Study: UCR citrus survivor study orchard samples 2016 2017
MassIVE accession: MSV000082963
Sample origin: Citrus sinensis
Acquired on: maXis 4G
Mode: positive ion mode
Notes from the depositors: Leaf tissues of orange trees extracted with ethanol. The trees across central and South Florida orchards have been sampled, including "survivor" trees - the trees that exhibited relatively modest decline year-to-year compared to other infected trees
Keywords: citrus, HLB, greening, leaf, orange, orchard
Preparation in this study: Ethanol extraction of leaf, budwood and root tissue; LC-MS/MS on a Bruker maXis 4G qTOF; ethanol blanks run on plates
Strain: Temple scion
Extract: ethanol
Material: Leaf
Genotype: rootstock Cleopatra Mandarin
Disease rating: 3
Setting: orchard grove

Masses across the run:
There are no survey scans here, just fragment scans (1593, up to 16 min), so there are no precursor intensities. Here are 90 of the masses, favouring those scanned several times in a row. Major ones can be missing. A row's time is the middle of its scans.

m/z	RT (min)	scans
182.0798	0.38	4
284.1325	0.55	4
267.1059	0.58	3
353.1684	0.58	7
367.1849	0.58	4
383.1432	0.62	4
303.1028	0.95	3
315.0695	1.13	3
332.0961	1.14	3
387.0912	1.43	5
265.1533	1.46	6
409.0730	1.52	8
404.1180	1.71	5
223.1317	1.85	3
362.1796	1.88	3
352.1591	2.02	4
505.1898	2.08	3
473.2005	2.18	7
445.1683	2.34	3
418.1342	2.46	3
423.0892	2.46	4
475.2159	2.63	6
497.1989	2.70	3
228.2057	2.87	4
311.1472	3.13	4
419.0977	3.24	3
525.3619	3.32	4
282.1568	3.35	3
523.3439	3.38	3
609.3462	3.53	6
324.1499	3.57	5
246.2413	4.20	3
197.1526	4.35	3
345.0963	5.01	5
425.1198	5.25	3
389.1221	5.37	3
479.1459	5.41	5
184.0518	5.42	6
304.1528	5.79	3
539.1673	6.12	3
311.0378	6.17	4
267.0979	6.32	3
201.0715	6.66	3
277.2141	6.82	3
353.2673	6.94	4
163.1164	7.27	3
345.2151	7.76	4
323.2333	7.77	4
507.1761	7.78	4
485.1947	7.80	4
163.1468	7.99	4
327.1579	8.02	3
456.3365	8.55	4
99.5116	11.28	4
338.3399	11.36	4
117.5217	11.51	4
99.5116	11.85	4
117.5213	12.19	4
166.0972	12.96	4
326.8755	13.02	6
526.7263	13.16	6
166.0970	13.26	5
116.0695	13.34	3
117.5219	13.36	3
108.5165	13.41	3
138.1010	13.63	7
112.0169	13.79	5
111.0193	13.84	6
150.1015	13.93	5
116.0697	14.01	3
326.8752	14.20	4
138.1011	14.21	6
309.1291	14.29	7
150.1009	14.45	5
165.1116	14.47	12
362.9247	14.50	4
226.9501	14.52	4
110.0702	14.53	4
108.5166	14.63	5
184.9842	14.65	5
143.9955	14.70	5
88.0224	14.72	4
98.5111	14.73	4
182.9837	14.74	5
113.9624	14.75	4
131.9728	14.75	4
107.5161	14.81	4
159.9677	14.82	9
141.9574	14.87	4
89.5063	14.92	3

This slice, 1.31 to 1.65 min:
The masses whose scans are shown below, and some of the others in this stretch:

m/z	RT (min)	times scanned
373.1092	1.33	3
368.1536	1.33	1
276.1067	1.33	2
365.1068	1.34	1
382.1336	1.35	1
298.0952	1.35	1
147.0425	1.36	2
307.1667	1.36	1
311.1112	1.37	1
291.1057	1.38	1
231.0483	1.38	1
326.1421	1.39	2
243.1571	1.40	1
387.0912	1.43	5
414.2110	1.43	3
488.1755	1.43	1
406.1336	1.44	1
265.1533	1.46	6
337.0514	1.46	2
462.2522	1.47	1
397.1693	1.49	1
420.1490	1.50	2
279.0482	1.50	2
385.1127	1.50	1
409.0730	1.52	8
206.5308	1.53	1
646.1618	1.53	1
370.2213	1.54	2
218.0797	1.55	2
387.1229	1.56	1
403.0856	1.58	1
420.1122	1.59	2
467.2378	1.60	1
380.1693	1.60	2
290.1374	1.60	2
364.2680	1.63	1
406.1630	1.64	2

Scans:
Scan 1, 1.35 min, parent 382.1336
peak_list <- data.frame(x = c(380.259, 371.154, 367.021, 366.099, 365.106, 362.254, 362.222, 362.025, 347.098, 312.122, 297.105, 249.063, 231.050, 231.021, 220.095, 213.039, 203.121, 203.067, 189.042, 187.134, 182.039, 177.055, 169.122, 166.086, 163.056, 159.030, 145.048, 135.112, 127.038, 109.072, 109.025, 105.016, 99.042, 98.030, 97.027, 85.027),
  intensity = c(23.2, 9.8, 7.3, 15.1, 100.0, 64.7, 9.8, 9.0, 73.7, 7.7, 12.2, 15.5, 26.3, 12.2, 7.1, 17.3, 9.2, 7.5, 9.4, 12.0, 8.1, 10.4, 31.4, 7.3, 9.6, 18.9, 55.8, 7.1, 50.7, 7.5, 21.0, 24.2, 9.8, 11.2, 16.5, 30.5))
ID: Losses from the precursor: NH3 to 365.106, H2O + NH3 to 347.098. Fragments with one fitting formula: 135.112 C5H15N2O2+.

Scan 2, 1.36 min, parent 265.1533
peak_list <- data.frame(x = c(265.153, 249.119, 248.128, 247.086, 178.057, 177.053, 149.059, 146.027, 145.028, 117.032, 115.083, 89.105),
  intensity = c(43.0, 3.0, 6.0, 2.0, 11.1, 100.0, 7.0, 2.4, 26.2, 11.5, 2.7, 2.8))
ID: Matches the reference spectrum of Feruloylputrescine. Formula C14H20N2O3, ion [M+H]+, structure COc1cc(C=CC(=O)NCCCCN)ccc1O.
Peaks:
- 145.028: C9H5O2+
- 149.059: C9H9O2+
- 177.053: C10H9O3+ feruloyl acylium
- 248.128: C14H18NO3+ (loss of NH3)
- 265.153: C14H21N2O3+ (precursor)

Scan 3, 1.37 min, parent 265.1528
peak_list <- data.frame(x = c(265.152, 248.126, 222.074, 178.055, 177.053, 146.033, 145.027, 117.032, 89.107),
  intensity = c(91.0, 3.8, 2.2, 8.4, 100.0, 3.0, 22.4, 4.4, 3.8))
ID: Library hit: Feruloylputrescine; C14H20N2O3; [M+H]+; COc1cc(C=CC(=O)NCCCCN)ccc1O.
Peaks:
- 89.107: C4H13N2+
- 117.032: C8H5O+
- 145.027: C9H5O2+
- 177.053: C10H9O3+ feruloyl acylium
- 248.126: C14H18NO3+ (loss of NH3)
- 265.152: C14H21N2O3+ (precursor)

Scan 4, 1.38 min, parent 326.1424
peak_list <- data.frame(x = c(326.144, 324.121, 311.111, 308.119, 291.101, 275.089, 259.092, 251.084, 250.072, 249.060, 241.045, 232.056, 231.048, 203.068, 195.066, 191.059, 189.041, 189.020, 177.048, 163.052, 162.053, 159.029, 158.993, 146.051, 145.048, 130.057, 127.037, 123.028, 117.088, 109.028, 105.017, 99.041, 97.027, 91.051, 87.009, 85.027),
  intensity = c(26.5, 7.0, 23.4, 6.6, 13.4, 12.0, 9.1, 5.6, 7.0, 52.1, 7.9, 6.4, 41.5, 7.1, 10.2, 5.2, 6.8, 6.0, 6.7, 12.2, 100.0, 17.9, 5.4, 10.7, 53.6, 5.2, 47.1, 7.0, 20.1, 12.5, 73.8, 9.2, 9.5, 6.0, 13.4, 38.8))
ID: Ion C12H24NO9+, likely [M+NH4]+ of C12H20O9; structure open.
Ranked candidates for C12H20O9 [M+NH4]+:
- CC(C)OC1OC(COC(=O)CC(=O)O)C(O)C(O)C1O (in silico) 0.09
- CCCOC1OC(COC(=O)CC(=O)O)C(O)C(O)C1O (in silico) 0.05
- not listed 0.86
Peaks:
- 87.009: C3H3O3+
- 97.027: C5H5O2+
- 105.017: C3H5O4+
- 109.028: C6H5O2+
- 123.028: C3H7O5+
- 145.048: C6H9O4+
- 158.993: C5H3O6+
- 159.029: C6H7O5+
- 195.066: C10H11O4+
- 231.048: C9H11O7+
- 249.060: C9H13O8+
- 326.144: C12H24NO9+ (precursor)

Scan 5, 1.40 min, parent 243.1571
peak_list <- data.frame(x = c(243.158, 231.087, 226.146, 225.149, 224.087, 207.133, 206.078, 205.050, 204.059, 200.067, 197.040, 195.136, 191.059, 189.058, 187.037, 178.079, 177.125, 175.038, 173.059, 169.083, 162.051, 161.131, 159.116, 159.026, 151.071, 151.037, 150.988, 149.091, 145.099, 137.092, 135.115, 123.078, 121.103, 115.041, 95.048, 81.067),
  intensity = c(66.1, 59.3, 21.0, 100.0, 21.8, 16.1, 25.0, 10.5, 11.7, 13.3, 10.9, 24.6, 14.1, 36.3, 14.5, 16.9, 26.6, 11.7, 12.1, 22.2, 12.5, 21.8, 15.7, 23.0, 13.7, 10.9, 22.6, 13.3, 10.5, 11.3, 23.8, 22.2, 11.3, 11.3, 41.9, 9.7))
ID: Tentative composition C13H23O4+. The call may need more than this one scan. Much of the strong signal is not assigned to this ion.

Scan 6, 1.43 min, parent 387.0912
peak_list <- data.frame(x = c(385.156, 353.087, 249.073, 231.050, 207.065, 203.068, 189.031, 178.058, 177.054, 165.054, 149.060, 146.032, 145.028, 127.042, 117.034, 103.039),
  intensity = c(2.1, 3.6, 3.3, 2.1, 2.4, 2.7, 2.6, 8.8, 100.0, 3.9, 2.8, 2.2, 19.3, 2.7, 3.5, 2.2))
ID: Ion C16H19O11+, likely [M+H]+ of C16H18O11; structure open.
Peaks:
- 145.028: C9H5O2+
- 177.054: C10H9O3+

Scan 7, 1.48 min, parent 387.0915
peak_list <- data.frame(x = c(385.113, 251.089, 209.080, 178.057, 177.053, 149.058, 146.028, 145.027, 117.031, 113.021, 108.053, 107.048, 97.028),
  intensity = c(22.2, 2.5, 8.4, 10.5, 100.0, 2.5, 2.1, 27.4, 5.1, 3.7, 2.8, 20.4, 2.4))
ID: Ion C16H19O11+, likely [M+H]+ of C16H18O11; structure open.
Peaks:
- 107.048: C7H7O+
- 145.027: C9H5O2+
- 177.053: C10H9O3+
- 209.080: C11H13O4+

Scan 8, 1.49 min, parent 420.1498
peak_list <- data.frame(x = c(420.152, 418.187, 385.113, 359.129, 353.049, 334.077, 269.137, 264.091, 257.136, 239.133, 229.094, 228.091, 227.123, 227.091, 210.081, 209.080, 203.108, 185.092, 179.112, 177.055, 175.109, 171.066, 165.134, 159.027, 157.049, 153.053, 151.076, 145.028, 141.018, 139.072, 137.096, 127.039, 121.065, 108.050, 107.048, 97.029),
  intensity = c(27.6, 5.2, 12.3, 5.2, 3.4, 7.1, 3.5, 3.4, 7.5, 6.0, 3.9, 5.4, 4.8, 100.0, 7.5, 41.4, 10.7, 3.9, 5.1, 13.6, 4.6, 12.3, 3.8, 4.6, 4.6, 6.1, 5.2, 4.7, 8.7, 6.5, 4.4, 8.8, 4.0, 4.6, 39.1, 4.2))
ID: Ion C17H26NO11+, likely [M+NH4]+ of C17H22O11; structure open.
Peaks:
- 97.029: C5H5O2+
- 107.048: C7H7O+
- 121.065: C8H9O+
- 127.039: C6H7O3+
- 137.096: C9H13O+
- 141.018: C6H5O4+
- 145.028: C9H5O2+
- 151.076: C9H11O2+
- 153.053: C8H9O3+
- 157.049: C7H9O4+
- 159.027: C6H7O5+
- 171.066: C8H11O4+
- 177.055: C10H9O3+
- 203.108: C13H15O2+
- 209.080: C11H13O4+
- 227.091: C11H15O5+
- 257.136: C13H21O5+
- 334.077: C12H16NO10+ (loss of C5H10O)
- 385.113: C17H21O10+ (loss of H2O + NH3)
- 420.152: C17H26NO11+ (precursor)

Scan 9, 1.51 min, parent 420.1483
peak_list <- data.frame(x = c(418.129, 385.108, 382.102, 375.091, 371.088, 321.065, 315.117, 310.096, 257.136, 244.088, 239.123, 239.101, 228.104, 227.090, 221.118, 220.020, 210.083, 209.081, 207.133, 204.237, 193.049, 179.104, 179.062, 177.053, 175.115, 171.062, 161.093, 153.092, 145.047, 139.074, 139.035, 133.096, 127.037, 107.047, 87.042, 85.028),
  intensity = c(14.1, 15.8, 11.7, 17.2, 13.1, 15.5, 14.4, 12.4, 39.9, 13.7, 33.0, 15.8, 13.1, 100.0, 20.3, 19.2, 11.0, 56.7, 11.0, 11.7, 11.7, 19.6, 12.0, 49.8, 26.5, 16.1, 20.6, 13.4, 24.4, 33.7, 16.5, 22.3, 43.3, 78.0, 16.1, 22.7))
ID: The ion is C17H26NO11+. A better scan would help confirm this.

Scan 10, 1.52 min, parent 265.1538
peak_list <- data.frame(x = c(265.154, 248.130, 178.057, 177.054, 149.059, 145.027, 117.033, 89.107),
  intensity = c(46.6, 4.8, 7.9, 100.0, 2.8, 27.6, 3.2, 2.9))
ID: Neutral formula C14H20N2O3 ([M+H]+); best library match Feruloylputrescine, SMILES COc1cc(C=CC(=O)NCCCCN)ccc1O. Belongs to Phenylpropanoids and polyketides > Cinnamic acids and derivatives.
Peaks:
- 89.107: C4H13N2+
- 117.033: C8H5O+
- 145.027: C9H5O2+
- 149.059: C9H9O2+
- 177.054: C10H9O3+ feruloyl acylium
- 248.130: C14H18NO3+ (loss of NH3)
- 265.154: C14H21N2O3+ (precursor)

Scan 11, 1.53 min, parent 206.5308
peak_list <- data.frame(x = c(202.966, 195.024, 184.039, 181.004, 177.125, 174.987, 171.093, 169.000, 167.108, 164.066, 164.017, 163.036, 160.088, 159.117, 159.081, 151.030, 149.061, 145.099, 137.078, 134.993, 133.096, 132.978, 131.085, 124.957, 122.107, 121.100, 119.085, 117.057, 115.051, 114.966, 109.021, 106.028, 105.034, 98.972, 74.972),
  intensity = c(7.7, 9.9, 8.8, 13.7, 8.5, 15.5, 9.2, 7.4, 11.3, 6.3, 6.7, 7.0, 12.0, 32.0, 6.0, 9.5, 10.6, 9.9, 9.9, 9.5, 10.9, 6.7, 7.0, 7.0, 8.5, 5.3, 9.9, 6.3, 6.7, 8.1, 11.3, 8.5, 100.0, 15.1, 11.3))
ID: No annotation.

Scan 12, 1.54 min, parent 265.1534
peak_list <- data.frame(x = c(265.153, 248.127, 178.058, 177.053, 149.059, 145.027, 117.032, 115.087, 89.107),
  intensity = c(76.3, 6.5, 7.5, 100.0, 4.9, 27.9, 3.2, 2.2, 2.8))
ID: Level 2: Feruloylputrescine | C14H20N2O3 | [M+H]+ | COc1cc(C=CC(=O)NCCCCN)ccc1O. (Phenylpropanoids and polyketides / Cinnamic acids and derivatives).
Peaks:
- 89.107: C4H13N2+
- 115.087: C5H11N2O+
- 117.032: C8H5O+
- 145.027: C9H5O2+
- 149.059: C9H9O2+
- 177.053: C10H9O3+ feruloyl acylium
- 248.127: C14H18NO3+ (loss of NH3)
- 265.153: C14H21N2O3+ (precursor)

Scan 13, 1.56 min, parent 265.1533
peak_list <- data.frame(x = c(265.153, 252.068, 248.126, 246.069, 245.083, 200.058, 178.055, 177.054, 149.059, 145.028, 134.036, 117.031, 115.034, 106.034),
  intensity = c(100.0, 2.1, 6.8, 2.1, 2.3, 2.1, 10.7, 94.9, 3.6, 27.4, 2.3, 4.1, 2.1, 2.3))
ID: Level 3: C14H20N2O3 | [M+H]+ | Feruloylputrescine or isomer | C(=CC(=O)NCCCCN)c1ccc(O)c(OC)c1. Compound class: Cinnamic acids and derivatives.
Peaks:
- 117.031: C3H5N2O3+
- 145.028: C9H5O2+
- 149.059: C9H9O2+
- 177.054: C10H9O3+ (loss of C4H12N2)
- 248.126: C14H18NO3+ (loss of NH3)
- 265.153: C14H21N2O3+ (precursor)

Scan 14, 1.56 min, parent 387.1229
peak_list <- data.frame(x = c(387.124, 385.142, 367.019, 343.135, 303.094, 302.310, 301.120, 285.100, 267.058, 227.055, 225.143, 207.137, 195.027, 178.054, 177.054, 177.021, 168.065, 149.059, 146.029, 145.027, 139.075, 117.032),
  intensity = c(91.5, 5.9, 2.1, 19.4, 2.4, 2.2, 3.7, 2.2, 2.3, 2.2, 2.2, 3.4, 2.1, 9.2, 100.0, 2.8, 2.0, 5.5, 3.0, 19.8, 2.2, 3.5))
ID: No confident match or formula.

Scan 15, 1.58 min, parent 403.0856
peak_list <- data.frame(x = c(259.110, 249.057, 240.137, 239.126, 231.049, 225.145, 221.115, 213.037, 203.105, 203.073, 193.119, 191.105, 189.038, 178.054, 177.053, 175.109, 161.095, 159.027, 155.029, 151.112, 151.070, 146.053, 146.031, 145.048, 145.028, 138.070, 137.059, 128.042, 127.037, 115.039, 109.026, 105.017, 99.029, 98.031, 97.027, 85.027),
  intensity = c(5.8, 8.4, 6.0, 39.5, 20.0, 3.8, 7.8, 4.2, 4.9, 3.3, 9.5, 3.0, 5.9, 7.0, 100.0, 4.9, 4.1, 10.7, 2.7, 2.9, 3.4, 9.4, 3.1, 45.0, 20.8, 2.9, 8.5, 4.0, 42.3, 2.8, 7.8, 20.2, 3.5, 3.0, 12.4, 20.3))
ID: Tentative composition C16H19O12+. A better scan would help confirm this. Much of the strong signal is not assigned to this ion.

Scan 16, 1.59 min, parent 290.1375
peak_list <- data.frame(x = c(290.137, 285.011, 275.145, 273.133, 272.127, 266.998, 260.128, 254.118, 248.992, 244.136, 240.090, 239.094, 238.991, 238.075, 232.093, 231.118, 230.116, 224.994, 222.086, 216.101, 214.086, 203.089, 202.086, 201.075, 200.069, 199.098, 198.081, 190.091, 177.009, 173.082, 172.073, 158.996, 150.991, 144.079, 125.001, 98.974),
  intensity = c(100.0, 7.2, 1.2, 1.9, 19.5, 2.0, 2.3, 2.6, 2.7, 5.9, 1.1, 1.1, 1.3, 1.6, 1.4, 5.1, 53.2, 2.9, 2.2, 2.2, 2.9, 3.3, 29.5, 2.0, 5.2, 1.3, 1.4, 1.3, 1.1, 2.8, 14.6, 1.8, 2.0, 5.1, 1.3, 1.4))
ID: The ion is C16H20NO4+.
Peaks:
- 173.082: C8H13O4+
- 200.069: C12H10NO2+ (loss of C4H10O2)
- 202.086: C12H12NO2+ (loss of C4H8O2)
- 214.086: C13H12NO2+ (loss of C3H8O2)
- 216.101: C13H14NO2+ (loss of C3H6O2)
- 230.116: C14H16NO2+ (loss of C2H4O2)
- 254.118: C16H16NO2+ (loss of 2 H2O)
- 260.128: C15H18NO3+ (loss of CH2O)
- 272.127: C16H18NO3+ (loss of H2O)
- 290.137: C16H20NO4+ (precursor)

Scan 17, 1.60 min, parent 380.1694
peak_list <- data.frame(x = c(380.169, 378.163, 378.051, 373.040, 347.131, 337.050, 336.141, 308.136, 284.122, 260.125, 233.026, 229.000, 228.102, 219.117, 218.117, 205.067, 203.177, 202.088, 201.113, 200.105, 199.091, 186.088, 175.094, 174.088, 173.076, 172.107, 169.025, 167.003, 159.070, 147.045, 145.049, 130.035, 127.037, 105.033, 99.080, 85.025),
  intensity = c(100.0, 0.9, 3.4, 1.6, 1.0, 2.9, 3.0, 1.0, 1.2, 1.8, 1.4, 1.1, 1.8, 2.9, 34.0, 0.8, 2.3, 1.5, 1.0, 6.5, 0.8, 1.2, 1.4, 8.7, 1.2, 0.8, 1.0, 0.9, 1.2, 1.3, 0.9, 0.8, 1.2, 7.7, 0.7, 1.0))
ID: Ion C19H26NO7+, likely [M+H]+ of C19H25NO7; structure open.
Peaks:
- 105.033: C7H5O+
- 218.117: C13H16NO2+
- 228.102: C14H14NO2+
- 336.141: C17H22NO6+ (loss of C2H4O)

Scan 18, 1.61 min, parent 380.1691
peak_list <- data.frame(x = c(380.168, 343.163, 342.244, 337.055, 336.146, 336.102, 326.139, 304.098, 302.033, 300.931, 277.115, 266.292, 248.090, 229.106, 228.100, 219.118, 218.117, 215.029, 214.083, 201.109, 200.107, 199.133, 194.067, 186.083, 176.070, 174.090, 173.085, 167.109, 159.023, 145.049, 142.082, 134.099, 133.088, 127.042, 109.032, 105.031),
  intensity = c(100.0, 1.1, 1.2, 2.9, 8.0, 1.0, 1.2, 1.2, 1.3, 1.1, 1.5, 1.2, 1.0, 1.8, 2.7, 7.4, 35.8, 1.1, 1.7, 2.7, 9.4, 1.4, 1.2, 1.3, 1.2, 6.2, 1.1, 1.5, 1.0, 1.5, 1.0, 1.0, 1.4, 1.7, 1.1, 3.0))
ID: Ion C19H26NO7+, likely [M+H]+ of C19H25NO7; structure open.
Peaks:
- 145.049: C6H9O4+
- 174.090: C11H12NO+
- 200.107: C13H14NO+
- 218.117: C13H16NO2+
- 229.106: C11H17O5+
- 336.146: C17H22NO6+ (loss of C2H4O)
- 380.168: C19H26NO7+ (precursor)

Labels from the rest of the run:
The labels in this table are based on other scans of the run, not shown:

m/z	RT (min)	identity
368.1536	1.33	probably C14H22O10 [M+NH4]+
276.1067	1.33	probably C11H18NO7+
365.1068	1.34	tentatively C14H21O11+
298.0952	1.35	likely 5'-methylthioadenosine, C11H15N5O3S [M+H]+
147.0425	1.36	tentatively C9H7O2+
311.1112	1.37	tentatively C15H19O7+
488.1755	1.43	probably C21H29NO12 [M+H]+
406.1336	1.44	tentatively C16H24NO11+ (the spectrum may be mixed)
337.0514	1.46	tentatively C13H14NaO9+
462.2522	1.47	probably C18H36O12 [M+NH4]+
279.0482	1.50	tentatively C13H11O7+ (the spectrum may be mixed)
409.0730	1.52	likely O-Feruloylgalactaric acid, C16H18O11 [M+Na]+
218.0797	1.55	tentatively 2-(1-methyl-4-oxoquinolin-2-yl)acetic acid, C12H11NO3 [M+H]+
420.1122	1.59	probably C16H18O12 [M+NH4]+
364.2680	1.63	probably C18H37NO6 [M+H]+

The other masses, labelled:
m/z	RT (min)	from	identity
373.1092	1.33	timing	probably [M+Na]+ of the molecule that gives 368.1536 (C14H22O10)
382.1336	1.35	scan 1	no label
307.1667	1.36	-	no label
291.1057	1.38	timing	probably [M+H-H2O]+ of the molecule that gives 326.1421 (C12H20O9)
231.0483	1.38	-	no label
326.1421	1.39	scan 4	probably C12H20O9 [M+NH4]+
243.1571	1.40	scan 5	tentatively C13H23O4+ (the spectrum may be mixed)
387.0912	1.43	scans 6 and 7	probably C16H18O11 [M+H]+
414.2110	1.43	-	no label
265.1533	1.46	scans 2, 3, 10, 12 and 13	putatively Feruloylputrescine, C14H20N2O3 [M+H]+
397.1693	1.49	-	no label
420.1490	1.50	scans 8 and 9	probably C17H22O11 [M+NH4]+
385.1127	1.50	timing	probably [M+H-H2O]+ of the molecule that gives 420.1490 (C17H22O11)
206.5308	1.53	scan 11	no label
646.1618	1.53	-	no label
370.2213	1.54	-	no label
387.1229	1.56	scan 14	no label
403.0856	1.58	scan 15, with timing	probably [M+H]+ of the molecule that gives 420.1122 (C16H18O12)
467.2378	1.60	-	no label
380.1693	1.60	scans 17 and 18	probably C19H25NO7 [M+H]+
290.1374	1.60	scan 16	C16H20NO4+
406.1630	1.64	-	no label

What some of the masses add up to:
- At 1.33 min, 2 masses probably come from one molecule, C14H22O10: 368.1536 [M+NH4]+ and 373.1092 [M+Na]+.
- At 1.39 min, 2 masses probably come from one molecule, C12H20O9: 326.1421 [M+NH4]+ and 291.1057 [M+H-H2O]+.
- At 1.50 min, 2 masses probably come from one molecule, C17H22O11: 420.1490 [M+NH4]+ and 385.1127 [M+H-H2O]+.
- At 1.59 min, 2 masses probably come from one molecule, C16H18O12: 420.1122 [M+NH4]+ and 403.0856 [M+H]+.